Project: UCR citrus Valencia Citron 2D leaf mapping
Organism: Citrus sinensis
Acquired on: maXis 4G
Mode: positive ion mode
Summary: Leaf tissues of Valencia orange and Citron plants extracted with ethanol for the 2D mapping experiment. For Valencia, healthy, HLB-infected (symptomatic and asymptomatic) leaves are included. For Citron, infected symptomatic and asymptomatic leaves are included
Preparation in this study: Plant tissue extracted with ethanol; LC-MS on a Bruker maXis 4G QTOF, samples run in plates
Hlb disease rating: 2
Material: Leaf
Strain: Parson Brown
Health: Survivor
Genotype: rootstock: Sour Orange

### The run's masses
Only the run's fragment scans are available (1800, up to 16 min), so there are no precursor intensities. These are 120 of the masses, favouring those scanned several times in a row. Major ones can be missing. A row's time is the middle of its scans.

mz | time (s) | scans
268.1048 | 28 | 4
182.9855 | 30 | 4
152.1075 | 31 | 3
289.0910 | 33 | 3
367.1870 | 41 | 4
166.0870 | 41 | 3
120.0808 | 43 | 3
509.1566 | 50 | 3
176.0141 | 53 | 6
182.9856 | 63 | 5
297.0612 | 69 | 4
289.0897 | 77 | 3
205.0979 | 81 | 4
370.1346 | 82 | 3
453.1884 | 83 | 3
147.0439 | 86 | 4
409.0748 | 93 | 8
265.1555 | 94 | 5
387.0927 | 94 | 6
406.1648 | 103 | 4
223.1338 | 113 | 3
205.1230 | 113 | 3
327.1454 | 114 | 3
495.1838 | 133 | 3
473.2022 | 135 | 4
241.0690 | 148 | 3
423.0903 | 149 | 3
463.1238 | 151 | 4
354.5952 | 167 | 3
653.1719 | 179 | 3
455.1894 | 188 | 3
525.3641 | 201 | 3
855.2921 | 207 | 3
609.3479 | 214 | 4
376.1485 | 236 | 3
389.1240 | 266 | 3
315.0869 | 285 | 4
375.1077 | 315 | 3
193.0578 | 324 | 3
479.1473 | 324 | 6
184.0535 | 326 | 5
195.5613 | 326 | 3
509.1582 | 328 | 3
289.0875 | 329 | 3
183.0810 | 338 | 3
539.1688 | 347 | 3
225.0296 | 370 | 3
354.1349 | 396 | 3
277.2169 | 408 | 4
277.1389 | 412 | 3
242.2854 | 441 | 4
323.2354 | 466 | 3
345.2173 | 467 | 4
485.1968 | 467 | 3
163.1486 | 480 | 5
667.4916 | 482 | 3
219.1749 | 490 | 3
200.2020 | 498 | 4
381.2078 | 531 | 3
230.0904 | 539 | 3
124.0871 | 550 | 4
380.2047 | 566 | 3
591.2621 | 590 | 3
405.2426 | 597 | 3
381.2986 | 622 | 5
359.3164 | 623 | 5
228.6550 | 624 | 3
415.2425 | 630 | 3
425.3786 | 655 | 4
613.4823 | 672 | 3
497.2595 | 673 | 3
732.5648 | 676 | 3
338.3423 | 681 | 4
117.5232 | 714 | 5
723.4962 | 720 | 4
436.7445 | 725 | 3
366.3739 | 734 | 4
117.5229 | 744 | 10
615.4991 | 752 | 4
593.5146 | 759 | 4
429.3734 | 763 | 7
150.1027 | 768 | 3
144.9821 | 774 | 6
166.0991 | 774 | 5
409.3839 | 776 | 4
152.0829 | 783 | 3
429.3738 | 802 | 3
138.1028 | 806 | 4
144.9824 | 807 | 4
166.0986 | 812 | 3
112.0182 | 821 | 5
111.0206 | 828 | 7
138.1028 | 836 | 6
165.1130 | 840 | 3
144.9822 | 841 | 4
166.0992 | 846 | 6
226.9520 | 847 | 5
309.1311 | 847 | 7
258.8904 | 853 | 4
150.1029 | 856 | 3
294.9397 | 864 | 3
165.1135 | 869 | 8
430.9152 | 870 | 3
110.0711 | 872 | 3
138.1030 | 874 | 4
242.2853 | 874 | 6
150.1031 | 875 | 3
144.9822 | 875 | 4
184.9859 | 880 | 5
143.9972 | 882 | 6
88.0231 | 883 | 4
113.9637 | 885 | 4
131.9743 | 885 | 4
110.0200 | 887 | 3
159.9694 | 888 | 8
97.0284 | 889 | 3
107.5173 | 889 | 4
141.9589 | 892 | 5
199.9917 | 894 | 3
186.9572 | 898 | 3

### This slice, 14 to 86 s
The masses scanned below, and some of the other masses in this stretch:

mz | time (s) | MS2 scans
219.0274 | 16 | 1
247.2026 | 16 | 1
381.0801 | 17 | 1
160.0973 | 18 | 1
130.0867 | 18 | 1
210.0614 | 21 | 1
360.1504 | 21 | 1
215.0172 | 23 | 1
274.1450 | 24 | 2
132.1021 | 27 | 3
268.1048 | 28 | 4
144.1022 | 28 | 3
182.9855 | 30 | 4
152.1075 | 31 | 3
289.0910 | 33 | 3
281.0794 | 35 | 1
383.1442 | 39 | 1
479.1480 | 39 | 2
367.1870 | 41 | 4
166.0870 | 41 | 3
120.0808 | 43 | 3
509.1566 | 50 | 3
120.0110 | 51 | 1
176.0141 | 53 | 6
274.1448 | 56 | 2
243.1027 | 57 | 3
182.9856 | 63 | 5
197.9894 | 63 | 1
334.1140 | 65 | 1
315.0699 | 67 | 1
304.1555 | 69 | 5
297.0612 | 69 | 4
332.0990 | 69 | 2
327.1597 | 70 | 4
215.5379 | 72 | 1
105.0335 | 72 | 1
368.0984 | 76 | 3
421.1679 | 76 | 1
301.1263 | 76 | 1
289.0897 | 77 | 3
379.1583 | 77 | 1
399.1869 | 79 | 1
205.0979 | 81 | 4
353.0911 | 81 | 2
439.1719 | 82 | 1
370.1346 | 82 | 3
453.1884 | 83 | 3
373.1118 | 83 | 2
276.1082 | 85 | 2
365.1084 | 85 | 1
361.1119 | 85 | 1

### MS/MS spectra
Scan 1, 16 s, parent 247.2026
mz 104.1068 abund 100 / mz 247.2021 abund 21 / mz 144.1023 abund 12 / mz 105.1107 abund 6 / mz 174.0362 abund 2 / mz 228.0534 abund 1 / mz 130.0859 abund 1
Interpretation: Tentative composition C12H27N2O3+. Confidence 0.67.
Peak assignments: 247.2021 = C12H27N2O3+ (precursor); 144.1023 = C7H14NO2+ (loss of C5H13NO); 104.1068 = C5H14NO+ (loss of C7H13NO2)

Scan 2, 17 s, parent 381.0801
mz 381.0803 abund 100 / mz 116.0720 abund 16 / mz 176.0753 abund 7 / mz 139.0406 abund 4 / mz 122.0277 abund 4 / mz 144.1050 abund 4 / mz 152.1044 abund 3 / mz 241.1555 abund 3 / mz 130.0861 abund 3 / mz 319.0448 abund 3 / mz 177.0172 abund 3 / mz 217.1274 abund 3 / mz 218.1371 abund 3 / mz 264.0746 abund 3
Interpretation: Tentative composition C12H22KO11+. Another ion of the same compound would help confirm this.

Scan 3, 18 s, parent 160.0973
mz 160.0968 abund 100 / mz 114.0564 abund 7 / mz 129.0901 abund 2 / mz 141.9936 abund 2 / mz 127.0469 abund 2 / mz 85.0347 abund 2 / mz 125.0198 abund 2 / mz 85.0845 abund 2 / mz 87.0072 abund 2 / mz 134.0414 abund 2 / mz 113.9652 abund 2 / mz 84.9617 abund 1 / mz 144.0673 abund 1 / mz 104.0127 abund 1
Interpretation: Tentative composition C7H14NO3+.

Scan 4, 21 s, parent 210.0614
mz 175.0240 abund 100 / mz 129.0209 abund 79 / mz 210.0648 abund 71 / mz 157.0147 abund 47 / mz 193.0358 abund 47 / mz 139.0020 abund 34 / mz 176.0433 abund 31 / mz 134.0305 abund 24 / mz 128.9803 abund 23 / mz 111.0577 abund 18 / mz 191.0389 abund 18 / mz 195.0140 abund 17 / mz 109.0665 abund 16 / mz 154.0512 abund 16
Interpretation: Neutral losses: NH3 to 193.0358, H2O + NH3 to 175.0240.

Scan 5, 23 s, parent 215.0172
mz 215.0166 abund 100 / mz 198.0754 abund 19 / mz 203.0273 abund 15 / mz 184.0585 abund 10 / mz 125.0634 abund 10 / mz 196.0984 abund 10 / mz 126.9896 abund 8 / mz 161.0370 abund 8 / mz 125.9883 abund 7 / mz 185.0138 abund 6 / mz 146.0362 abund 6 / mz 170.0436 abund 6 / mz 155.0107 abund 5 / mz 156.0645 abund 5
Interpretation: Tentative composition C6H8NaO7+. Another ion of the same compound would help confirm this.

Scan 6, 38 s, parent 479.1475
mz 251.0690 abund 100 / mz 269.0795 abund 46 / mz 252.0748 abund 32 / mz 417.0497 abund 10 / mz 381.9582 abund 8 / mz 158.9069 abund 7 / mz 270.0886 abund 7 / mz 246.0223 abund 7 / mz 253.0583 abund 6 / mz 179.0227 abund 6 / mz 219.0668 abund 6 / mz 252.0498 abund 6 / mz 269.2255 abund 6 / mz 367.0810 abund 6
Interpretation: Ion formula C28H24NaO6+; adduct and structure open. This scan alone may not settle the call. Confidence 0.97.
Peak assignments: 219.0668 = C12H11O4+

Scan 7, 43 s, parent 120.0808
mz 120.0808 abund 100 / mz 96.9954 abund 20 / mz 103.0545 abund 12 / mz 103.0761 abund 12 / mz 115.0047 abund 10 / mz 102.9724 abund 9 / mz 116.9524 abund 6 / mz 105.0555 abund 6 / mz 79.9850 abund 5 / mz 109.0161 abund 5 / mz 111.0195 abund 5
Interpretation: Tentative composition C8H10N+.

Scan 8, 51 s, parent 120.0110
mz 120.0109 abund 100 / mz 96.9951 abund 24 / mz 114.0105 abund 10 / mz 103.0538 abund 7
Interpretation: Tentative composition C3H6NO2S+. This scan alone may not settle the call.

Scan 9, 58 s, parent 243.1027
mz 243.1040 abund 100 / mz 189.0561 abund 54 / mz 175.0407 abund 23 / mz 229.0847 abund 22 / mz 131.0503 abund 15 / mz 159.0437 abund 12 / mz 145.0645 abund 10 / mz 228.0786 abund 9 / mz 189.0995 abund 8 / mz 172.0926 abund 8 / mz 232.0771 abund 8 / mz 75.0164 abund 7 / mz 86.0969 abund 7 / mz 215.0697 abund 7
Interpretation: Neutral losses: C2H4 to 215.0697, C5H8 to 175.0407. By mass alone: 86.0969 C5H12N+.

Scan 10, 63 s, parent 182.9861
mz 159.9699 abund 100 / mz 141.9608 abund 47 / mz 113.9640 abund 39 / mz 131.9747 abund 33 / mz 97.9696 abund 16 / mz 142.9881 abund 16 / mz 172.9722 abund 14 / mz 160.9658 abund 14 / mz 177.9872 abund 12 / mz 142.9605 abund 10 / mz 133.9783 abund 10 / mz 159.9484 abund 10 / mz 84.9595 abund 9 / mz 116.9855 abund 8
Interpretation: Likely inorganic or metal-containing ion. Confidence 0.80.

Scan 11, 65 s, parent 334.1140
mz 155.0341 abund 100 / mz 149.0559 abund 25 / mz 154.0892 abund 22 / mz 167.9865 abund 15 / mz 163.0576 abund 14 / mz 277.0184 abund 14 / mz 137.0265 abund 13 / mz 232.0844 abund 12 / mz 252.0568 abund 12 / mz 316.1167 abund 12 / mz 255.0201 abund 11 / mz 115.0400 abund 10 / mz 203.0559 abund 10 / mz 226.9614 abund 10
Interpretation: Tentative composition C13H20NO9+. This scan alone may not settle the call. Some main peaks are unassigned, so the spectrum may be mixed.

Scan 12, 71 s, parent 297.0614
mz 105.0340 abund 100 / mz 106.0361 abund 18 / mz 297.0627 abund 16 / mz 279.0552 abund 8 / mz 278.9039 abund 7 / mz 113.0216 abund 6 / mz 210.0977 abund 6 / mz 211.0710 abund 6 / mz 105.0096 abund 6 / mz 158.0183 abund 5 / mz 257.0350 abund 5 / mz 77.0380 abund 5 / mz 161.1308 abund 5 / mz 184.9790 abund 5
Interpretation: C13H13O8+; most likely C13H12O8 as [M+H]+. No structure assigned. This scan alone may not settle the call. Confidence 0.72.
Peak assignments: 297.0627 = C13H13O8+ (precursor); 105.0340 = C7H5O+ (loss of C6H8O7); 77.0380 = C6H5+
Ranked candidates for C13H12O8 [M+H]+: 0.08 2-(2-benzoyloxy-2-oxoethyl)-2-hydroxybutanedioic acid, O=C(O)CC(O)(CC(=O)OC(=O)c1ccccc1)C(=O)O; 0.05 2-benzoyloxypropane-1,2,3-tricarboxylic acid, O=C(O)CC(CC(=O)O)(OC(=O)c1ccccc1)C(=O)O; 0.87 none of these

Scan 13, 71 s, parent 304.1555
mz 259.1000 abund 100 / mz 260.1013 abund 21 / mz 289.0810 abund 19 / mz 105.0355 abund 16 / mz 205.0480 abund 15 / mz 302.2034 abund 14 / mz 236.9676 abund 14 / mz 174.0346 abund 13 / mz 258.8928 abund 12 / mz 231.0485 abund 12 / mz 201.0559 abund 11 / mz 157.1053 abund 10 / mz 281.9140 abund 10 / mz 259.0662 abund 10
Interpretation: Tentative composition C17H22NO4+. This scan alone may not settle the call. Some main peaks are unassigned, so the spectrum may be mixed.

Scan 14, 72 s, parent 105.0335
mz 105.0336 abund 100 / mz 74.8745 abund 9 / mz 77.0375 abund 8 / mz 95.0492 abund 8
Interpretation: Tentative composition C7H5O+. May be an in-source fragment.

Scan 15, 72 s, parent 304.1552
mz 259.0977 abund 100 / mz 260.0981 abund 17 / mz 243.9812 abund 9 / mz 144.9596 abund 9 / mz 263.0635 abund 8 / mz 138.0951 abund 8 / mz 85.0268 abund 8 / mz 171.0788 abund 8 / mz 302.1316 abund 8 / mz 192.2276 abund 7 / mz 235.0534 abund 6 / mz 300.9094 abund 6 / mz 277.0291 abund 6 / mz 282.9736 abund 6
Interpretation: Tentative composition C17H22NO4+. Confidence 0.69.
Peak assignments: 259.0977 = C15H15O4+ (loss of C2H7N); 171.0788 = C12H11O+ (loss of C5H11NO3); 85.0268 = C4H5O2+

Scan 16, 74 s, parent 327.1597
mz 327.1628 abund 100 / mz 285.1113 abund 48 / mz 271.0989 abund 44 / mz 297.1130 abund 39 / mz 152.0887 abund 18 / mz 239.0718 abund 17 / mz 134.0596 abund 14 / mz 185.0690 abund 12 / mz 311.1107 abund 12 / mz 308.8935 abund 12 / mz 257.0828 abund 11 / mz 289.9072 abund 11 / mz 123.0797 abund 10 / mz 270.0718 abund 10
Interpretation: Neutral losses: C3H6 to 285.1113, C4H8 to 271.0989.

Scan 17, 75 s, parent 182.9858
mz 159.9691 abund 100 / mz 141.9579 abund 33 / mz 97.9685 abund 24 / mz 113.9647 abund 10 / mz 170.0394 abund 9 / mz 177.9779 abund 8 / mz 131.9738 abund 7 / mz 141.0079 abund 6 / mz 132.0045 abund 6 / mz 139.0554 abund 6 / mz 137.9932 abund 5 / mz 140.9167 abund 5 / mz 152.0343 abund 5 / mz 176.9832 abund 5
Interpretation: Likely inorganic or metal-containing ion. Confidence 0.80.

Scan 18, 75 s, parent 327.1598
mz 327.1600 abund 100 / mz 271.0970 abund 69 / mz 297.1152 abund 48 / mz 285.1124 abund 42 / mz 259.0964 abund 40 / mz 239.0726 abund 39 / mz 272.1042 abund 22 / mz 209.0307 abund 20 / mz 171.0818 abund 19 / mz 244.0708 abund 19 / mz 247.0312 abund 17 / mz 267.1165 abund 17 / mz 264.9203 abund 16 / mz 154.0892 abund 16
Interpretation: C20H23O4+; most likely C20H22O4 as [M+H]+. No structure assigned.

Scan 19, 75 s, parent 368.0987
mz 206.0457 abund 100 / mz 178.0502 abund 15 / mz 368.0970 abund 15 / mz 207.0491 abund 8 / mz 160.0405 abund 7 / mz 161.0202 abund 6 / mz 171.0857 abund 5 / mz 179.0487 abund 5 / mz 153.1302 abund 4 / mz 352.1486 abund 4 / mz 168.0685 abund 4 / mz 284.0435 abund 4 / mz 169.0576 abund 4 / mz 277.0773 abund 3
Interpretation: C16H18NO9+; most likely C16H17NO9 as [M+H]+. No structure assigned. This scan alone may not settle the call. Confidence 0.92.
Peak assignments: 368.0970 = C16H18NO9+ (precursor); 206.0457 = C10H8NO4+ (loss of C6H10O5); 179.0487 = C13H7O+; 178.0502 = C9H8NO3+ (loss of C7H10O6); 160.0405 = C9H6NO2+
Ranked candidates for C16H17NO9 [M+H]+: 0.15 Xanthurenate-8-O-glucoside, O=C(O)c1cc(O)c2cccc(OC3OC(CO)C(O)C(O)C3O)c2n1; 0.85 none of these

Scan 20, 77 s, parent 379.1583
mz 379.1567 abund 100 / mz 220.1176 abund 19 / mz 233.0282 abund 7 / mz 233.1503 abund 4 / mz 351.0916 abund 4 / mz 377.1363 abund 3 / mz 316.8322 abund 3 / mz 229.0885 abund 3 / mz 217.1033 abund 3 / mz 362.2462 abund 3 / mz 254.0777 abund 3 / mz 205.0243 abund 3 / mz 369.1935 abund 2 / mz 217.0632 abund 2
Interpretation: Neutral losses: C6H10O5 to 217.1033.

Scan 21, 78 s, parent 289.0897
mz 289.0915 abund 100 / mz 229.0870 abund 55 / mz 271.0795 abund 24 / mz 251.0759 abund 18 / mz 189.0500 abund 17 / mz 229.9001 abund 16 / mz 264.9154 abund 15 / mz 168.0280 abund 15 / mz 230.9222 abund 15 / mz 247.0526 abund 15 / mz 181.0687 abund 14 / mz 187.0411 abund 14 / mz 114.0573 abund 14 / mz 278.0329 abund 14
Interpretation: Neutral losses: H2O to 271.0795.

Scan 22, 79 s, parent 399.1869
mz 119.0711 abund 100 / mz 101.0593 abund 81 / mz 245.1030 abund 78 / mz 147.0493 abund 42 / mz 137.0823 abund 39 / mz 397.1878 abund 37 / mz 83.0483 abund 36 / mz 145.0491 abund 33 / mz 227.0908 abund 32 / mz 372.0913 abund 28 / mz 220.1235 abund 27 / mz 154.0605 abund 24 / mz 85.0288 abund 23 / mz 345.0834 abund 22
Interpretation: By mass alone: 85.0288 C4H5O2+.

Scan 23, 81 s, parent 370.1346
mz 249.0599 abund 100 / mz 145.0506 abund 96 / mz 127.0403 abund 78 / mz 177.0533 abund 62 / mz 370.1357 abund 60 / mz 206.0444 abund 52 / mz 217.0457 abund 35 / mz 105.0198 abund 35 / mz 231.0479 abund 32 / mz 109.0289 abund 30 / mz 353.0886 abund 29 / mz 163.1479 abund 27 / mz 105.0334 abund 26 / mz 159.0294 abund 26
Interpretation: Ion formula C13H24NO11+; adduct and structure open. This scan alone may not settle the call. Confidence 0.96.
Peak assignments: 370.1357 = C13H24NO11+ (precursor); 249.0599 = C9H13O8+ (loss of C4H11NO3); 206.0444 = C10H8NO4+; 177.0533 = C10H9O3+; 159.0294 = C6H7O5+; 145.0506 = C6H9O4+; 127.0403 = C6H7O3+; 109.0289 = C6H5O2+; 105.0334 = C7H5O+

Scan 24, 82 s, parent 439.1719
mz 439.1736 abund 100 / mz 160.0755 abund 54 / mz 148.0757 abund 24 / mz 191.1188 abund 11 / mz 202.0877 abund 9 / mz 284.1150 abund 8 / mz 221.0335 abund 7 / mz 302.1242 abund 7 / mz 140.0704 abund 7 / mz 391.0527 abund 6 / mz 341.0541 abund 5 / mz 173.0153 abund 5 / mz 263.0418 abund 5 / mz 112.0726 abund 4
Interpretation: C20H27N2O9+; most likely C20H26N2O9 as [M+H]+. No structure assigned. This scan alone may not settle the call. Confidence 0.93.
Peak assignments: 439.1736 = C20H27N2O9+ (precursor); 302.1242 = C13H20NO7+ (loss of C7H7NO2); 202.0877 = C12H12NO2+; 191.1188 = C11H15N2O+; 160.0755 = C10H10NO+; 148.0757 = C9H10NO+; 140.0704 = C7H10NO2+
Ranked candidates for C20H26N2O9 [M+H]+: 0.16 CNCCc1c[nH]c2ccc(OC3OC(COC(=O)CC(=O)O)C(O)C(O)C3O)cc12 (in silico); 0.84 none of these

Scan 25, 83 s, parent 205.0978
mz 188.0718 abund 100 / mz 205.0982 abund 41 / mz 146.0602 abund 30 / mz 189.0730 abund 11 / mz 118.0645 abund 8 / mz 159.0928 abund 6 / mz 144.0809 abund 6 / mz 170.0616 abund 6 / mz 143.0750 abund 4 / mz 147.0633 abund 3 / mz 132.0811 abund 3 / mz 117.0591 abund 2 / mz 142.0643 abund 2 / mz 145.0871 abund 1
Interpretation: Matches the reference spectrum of Tryptophan. Formula C11H12N2O2, ion [M+H]+, structure NC(Cc1c[nH]c2ccccc12)C(=O)O. The isomer O=C(O)CNCc1c[nH]c2ccccc12 fits about as well. Belongs to Organoheterocyclic compounds / Indoles and derivatives.
Peak assignments: 205.0982 = C11H13N2O2+ (precursor); 188.0718 = C11H10NO2+ (loss of NH3); 159.0928 = C10H11N2+ (loss of CH2O2); 146.0602 = C9H8NO+ (loss of C2H5NO); 144.0809 = C10H10N+ (loss of CH3NO2); 142.0643 = C10H8N+ (loss of CH5NO2); 132.0811 = C9H10N+ (loss of C2H3NO2); 118.0645 = C8H8N+ (loss of C3H5NO2)

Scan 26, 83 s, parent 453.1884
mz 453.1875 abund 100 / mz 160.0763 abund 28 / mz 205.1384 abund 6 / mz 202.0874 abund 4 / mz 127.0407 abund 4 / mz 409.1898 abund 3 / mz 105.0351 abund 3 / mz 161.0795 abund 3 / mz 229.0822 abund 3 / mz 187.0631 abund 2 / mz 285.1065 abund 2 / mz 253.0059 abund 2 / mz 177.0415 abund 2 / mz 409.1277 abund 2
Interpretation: C21H29N2O9+; most likely C21H28N2O9 as [M+H]+. No structure assigned. This scan alone may not settle the call. Confidence 0.89.
Peak assignments: 453.1875 = C21H29N2O9+ (precursor); 285.1065 = C12H17N2O6+ (loss of C9H12O3); 229.0822 = C9H13N2O5+; 202.0874 = C12H12NO2+; 160.0763 = C10H10NO+
Ranked candidates for C21H28N2O9 [M+H]+: 0.10 CN(C)CCc1c[nH]c2ccc(OC3OC(COC(=O)CC(=O)O)C(O)C(O)C3O)cc12 (in silico); 0.05 CN(C)CCc1c[nH]c2cccc(OC3OC(COC(=O)CC(=O)O)C(O)C(O)C3O)c12 (in silico); 0.85 none of these

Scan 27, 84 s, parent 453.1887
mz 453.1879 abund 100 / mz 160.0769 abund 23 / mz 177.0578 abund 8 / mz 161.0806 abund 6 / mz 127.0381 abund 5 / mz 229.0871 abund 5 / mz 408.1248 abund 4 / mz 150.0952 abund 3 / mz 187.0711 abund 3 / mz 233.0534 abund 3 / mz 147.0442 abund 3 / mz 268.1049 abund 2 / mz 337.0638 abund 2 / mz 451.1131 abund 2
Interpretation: C21H29N2O9+; most likely C21H28N2O9 as [M+H]+. No structure assigned. This scan alone may not settle the call. Confidence 0.88.
Peak assignments: 453.1879 = C21H29N2O9+ (precursor); 408.1248 = C19H22NO9+ (loss of C2H7N); 337.0638 = C14H13N2O8+ (loss of C7H16O); 229.0871 = C14H13O3+; 187.0711 = C7H11N2O4+; 160.0769 = C10H10NO+; 147.0442 = C9H7O2+; 127.0381 = C6H7O3+
Ranked candidates for C21H28N2O9 [M+H]+: 0.10 CN(C)CCc1c[nH]c2ccc(OC3OC(COC(=O)CC(=O)O)C(O)C(O)C3O)cc12 (in silico); 0.05 CN(C)CCc1c[nH]c2cccc(OC3OC(COC(=O)CC(=O)O)C(O)C(O)C3O)c12 (in silico); 0.85 none of these

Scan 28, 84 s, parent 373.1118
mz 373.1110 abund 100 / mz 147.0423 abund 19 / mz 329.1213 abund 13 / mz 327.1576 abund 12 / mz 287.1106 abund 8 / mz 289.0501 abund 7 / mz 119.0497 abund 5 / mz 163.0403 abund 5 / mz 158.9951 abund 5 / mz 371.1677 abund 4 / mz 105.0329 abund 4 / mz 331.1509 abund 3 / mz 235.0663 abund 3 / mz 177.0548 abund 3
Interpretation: Tentative composition C14H22NaO10+. This scan alone may not settle the call.

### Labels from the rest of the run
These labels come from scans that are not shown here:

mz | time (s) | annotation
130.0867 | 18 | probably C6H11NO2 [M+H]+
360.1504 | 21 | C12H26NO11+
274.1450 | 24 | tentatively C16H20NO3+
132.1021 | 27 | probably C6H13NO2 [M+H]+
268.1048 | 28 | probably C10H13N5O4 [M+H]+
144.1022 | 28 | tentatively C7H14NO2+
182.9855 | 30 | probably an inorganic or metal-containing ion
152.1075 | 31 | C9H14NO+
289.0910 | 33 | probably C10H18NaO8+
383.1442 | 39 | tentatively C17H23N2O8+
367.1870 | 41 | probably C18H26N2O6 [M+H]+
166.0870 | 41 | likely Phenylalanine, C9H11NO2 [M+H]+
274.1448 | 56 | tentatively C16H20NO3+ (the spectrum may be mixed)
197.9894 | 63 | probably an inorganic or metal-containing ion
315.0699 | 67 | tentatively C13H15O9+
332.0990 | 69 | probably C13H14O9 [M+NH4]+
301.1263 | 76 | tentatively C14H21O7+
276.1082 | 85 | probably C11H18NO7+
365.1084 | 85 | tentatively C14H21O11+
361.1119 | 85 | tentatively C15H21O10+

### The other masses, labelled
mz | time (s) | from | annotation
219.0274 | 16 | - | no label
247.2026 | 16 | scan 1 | tentatively C12H27N2O3+
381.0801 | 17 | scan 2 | tentatively C12H22KO11+
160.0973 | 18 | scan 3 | tentatively C7H14NO3+
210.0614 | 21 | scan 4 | no label
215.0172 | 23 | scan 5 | tentatively C6H8NaO7+
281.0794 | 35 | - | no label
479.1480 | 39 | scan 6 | probably C28H24NaO6+
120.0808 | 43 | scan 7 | tentatively C8H10N+
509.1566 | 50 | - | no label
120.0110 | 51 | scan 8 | tentatively C3H6NO2S+
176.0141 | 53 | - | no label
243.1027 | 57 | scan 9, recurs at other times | no label (perhaps background, or a peak's tail)
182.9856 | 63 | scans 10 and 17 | probably an inorganic or metal-containing ion
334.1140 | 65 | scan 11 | tentatively C13H20NO9+ (the spectrum may be mixed)
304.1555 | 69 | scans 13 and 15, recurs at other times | tentatively C17H22NO4+ (the spectrum may be mixed) (perhaps background, or a peak's tail)
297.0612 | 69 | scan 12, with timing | probably [M+H-H2O]+ of the molecule that gives 332.0990 (C13H14O9)
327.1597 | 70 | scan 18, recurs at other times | probably C20H22O4 [M+H]+ (perhaps background, or a peak's tail)
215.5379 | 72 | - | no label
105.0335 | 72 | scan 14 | tentatively C7H5O+
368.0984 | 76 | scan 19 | probably C16H17NO9 [M+H]+
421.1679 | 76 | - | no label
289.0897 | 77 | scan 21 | no label
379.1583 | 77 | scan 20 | no label
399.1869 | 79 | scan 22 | no label
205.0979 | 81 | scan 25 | putatively Tryptophan or an isomer, C11H12N2O2 [M+H]+
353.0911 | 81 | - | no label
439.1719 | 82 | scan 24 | probably C20H26N2O9 [M+H]+
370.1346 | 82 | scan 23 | probably C13H24NO11+
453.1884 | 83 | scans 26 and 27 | probably C21H28N2O9 [M+H]+
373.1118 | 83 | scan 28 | tentatively C14H22NaO10+

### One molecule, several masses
- At 69 s, 2 masses probably come from one molecule, C13H14O9: 332.0990 [M+NH4]+ and 297.0612 [M+H-H2O]+.